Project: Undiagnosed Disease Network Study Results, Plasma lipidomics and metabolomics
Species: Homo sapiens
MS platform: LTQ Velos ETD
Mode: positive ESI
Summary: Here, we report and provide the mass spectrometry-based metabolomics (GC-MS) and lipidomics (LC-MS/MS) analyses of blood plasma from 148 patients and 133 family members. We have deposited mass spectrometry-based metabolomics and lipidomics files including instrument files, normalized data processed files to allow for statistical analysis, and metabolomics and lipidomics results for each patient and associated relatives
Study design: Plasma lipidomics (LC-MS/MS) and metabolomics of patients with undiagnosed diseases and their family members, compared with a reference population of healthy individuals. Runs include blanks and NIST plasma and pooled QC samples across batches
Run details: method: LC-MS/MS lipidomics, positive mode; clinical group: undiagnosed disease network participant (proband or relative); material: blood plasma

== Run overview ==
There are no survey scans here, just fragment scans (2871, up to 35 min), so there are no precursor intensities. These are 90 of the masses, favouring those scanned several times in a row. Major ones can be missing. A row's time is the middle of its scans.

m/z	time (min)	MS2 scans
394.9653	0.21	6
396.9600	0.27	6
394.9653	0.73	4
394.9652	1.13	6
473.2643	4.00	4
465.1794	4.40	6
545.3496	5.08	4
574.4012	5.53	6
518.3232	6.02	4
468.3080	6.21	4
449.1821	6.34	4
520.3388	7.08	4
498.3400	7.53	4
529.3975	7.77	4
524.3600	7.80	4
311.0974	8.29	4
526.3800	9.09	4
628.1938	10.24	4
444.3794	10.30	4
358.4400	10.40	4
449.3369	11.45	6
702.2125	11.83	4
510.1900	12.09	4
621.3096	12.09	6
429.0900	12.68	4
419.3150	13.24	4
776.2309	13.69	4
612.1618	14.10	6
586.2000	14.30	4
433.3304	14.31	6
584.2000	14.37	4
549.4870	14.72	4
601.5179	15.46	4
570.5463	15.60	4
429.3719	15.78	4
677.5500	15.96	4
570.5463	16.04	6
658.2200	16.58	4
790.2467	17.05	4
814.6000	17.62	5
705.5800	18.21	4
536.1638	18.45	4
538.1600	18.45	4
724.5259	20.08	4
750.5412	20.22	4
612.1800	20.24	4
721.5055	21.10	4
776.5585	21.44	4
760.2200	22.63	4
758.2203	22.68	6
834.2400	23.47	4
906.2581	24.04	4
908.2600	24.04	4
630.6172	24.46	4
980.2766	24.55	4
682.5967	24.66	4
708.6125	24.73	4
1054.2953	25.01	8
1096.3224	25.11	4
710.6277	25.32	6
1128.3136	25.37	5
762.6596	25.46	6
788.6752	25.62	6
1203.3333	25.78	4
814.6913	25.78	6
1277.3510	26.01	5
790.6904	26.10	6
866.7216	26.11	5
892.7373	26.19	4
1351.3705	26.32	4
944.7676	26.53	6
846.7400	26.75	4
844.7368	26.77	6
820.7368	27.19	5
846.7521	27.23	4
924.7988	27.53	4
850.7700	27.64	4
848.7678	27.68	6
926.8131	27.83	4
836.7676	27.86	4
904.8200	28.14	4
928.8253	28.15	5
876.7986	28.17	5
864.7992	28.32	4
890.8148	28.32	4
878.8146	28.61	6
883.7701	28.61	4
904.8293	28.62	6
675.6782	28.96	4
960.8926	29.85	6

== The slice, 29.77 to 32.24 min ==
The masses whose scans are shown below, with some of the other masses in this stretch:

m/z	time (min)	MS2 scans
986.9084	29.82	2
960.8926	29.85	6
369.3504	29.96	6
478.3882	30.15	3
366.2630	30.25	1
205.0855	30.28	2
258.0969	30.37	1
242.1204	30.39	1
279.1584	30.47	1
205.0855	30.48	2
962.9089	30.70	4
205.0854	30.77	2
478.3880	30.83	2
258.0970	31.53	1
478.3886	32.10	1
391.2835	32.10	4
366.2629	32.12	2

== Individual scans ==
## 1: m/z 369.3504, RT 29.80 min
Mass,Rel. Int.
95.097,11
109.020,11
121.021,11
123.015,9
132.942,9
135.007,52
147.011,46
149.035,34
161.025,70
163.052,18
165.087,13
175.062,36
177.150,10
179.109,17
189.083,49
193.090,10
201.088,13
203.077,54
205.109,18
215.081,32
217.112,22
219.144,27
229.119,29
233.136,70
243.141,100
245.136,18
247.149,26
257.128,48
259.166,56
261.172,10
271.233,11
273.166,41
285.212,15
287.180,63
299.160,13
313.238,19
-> Ion formula C27H45+; adduct and structure open. A better scan would help confirm this. Some main peaks are unassigned, so the spectrum may be mixed.

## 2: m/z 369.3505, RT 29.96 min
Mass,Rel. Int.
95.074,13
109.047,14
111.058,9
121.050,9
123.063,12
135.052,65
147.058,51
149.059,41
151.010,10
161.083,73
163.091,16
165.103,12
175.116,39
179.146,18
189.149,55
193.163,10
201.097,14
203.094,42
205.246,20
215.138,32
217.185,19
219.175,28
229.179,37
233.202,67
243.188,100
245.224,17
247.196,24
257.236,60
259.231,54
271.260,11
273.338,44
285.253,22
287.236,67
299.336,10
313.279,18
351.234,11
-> Ion formula C27H45+; adduct and structure open. A better scan would help confirm this. Some main peaks are unassigned, so the spectrum may be mixed.

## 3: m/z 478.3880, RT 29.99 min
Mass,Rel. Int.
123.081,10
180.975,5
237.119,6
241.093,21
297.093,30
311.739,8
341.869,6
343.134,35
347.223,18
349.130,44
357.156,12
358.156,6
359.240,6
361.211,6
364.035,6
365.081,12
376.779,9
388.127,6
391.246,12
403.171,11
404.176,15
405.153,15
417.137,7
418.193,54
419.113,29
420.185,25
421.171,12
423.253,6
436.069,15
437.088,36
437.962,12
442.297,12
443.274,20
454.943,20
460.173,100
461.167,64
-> Best ion formula, uncertain: C29H52NO4+. Some main peaks are unassigned, so the spectrum may be mixed.

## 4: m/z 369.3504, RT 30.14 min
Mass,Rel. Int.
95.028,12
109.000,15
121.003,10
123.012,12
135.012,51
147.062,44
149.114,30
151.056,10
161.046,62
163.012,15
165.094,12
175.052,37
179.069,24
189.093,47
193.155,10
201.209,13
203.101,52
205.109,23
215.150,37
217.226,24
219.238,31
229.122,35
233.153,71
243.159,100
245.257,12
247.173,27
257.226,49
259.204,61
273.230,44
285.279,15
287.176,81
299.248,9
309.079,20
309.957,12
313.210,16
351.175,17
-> Ion formula C27H45+; adduct and structure open. A better scan would help confirm this. Some main peaks are unassigned, so the spectrum may be mixed.

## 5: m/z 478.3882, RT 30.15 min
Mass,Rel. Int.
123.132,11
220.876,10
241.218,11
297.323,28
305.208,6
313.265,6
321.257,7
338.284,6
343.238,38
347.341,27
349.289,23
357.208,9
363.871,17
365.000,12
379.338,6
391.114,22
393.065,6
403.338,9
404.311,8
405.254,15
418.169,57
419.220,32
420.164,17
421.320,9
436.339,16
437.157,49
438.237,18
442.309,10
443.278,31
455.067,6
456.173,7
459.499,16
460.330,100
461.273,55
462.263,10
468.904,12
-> Best ion formula, uncertain: C29H52NO4+. Some main peaks are unassigned, so the spectrum may be mixed.

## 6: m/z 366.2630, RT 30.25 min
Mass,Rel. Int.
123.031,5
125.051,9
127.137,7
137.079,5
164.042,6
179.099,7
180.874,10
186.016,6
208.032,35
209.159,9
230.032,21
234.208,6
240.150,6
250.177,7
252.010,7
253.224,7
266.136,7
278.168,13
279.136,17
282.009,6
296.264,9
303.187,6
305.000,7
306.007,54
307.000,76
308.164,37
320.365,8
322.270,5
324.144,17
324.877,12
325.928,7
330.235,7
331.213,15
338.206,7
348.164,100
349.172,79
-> Best ion formula, uncertain: C21H36NO4+. Some main peaks are unassigned, so the spectrum may be mixed.

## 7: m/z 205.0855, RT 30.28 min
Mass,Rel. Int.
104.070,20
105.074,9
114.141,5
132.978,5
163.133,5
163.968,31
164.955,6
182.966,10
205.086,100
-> Best ion formula, uncertain: C12H13O3+. A better scan would help confirm this.

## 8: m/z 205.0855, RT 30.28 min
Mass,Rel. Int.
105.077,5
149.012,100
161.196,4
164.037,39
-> Best ion formula, uncertain: C12H13O3+. A better scan would help confirm this. Some main peaks are unassigned, so the spectrum may be mixed.

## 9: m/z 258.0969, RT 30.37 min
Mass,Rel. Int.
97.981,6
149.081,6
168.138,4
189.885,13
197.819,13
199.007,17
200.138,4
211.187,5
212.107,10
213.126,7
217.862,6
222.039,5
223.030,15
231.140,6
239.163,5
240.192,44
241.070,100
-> Best ion formula, uncertain: C11H16NO6+. Some main peaks are unassigned, so the spectrum may be mixed.

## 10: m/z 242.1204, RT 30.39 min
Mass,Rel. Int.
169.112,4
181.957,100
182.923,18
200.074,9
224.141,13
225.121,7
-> Best ion formula, uncertain: C12H20NO2S+. A better scan would help confirm this. Some main peaks are unassigned, so the spectrum may be mixed.

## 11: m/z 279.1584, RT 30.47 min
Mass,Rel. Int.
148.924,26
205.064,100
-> Ion formula C16H23O4+; adduct and structure open. A better scan would help confirm this. Some main peaks are unassigned, so the spectrum may be mixed.

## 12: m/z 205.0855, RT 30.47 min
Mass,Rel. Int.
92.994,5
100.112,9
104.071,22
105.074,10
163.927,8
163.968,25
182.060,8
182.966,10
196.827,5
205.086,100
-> Best ion formula, uncertain: C12H13O3+. A better scan would help confirm this.

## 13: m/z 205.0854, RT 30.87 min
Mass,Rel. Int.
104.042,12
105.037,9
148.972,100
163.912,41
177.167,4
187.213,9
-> Best ion formula, uncertain: C12H13O3+. A better scan would help confirm this. Some main peaks are unassigned, so the spectrum may be mixed.

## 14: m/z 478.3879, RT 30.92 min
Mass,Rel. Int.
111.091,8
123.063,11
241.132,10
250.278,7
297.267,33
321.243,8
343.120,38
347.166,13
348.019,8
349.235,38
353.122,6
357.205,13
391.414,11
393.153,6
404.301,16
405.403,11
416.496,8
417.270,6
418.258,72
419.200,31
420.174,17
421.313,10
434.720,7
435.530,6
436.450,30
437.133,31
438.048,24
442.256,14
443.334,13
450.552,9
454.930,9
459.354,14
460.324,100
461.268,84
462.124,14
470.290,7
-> Best ion formula, uncertain: C29H52NO4+. Some main peaks are unassigned, so the spectrum may be mixed.

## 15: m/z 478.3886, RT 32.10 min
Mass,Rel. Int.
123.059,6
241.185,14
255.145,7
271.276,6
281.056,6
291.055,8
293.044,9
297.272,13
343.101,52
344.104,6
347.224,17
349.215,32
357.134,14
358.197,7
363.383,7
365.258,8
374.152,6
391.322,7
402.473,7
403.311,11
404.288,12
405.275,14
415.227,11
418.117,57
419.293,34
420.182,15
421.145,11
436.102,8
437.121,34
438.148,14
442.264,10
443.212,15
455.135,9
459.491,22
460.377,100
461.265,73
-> Best ion formula, uncertain: C29H52NO4+. Some main peaks are unassigned, so the spectrum may be mixed.

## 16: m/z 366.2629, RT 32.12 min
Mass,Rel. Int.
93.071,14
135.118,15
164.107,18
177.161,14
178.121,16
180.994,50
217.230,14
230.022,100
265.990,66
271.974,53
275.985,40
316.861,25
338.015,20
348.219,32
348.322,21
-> Best ion formula, uncertain: C21H36NO4+. A better scan would help confirm this.

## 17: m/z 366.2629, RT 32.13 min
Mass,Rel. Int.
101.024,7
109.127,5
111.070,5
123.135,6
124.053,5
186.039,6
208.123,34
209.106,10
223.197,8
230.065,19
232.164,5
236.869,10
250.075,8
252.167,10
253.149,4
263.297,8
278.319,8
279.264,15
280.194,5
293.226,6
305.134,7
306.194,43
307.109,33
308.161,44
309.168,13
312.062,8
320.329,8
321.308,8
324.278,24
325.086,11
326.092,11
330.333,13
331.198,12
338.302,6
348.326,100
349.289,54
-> Best ion formula, uncertain: C21H36NO4+. Some main peaks are unassigned, so the spectrum may be mixed.

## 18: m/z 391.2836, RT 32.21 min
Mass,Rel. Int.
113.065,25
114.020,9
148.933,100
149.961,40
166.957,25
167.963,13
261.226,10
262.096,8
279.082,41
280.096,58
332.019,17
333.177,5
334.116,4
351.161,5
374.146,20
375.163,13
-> Best ion formula, uncertain: C24H39O4+. Some main peaks are unassigned, so the spectrum may be mixed.

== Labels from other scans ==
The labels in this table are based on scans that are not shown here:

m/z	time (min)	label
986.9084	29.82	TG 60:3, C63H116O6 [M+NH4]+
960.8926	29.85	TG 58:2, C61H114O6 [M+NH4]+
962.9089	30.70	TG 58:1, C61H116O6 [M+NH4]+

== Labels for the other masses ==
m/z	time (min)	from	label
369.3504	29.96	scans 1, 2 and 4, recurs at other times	probably C27H45+ (the spectrum may be mixed) (perhaps background, or a peak's tail)
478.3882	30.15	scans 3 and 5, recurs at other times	tentatively C29H52NO4+ (the spectrum may be mixed) (perhaps background, or a peak's tail)
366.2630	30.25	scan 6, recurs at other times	tentatively C21H36NO4+ (the spectrum may be mixed) (perhaps background, or a peak's tail)
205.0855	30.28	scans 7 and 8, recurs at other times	tentatively C12H13O3+ (perhaps background, or a peak's tail)
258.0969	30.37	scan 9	tentatively C11H16NO6+ (the spectrum may be mixed)
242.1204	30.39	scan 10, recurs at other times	tentatively C12H20NO2S+ (the spectrum may be mixed) (perhaps background, or a peak's tail)
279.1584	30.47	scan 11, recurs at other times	probably C16H23O4+ (the spectrum may be mixed) (perhaps background, or a peak's tail)
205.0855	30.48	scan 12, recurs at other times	tentatively C12H13O3+ (perhaps background, or a peak's tail)
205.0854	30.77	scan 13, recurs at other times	tentatively C12H13O3+ (the spectrum may be mixed) (perhaps background, or a peak's tail)
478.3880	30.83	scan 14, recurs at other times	tentatively C29H52NO4+ (the spectrum may be mixed) (perhaps background, or a peak's tail)
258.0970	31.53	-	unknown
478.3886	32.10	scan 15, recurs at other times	tentatively C29H52NO4+ (the spectrum may be mixed) (perhaps background, or a peak's tail)
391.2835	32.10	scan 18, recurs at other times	tentatively C24H39O4+ (the spectrum may be mixed) (perhaps background, or a peak's tail)
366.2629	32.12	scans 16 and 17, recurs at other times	tentatively C21H36NO4+ (perhaps background, or a peak's tail)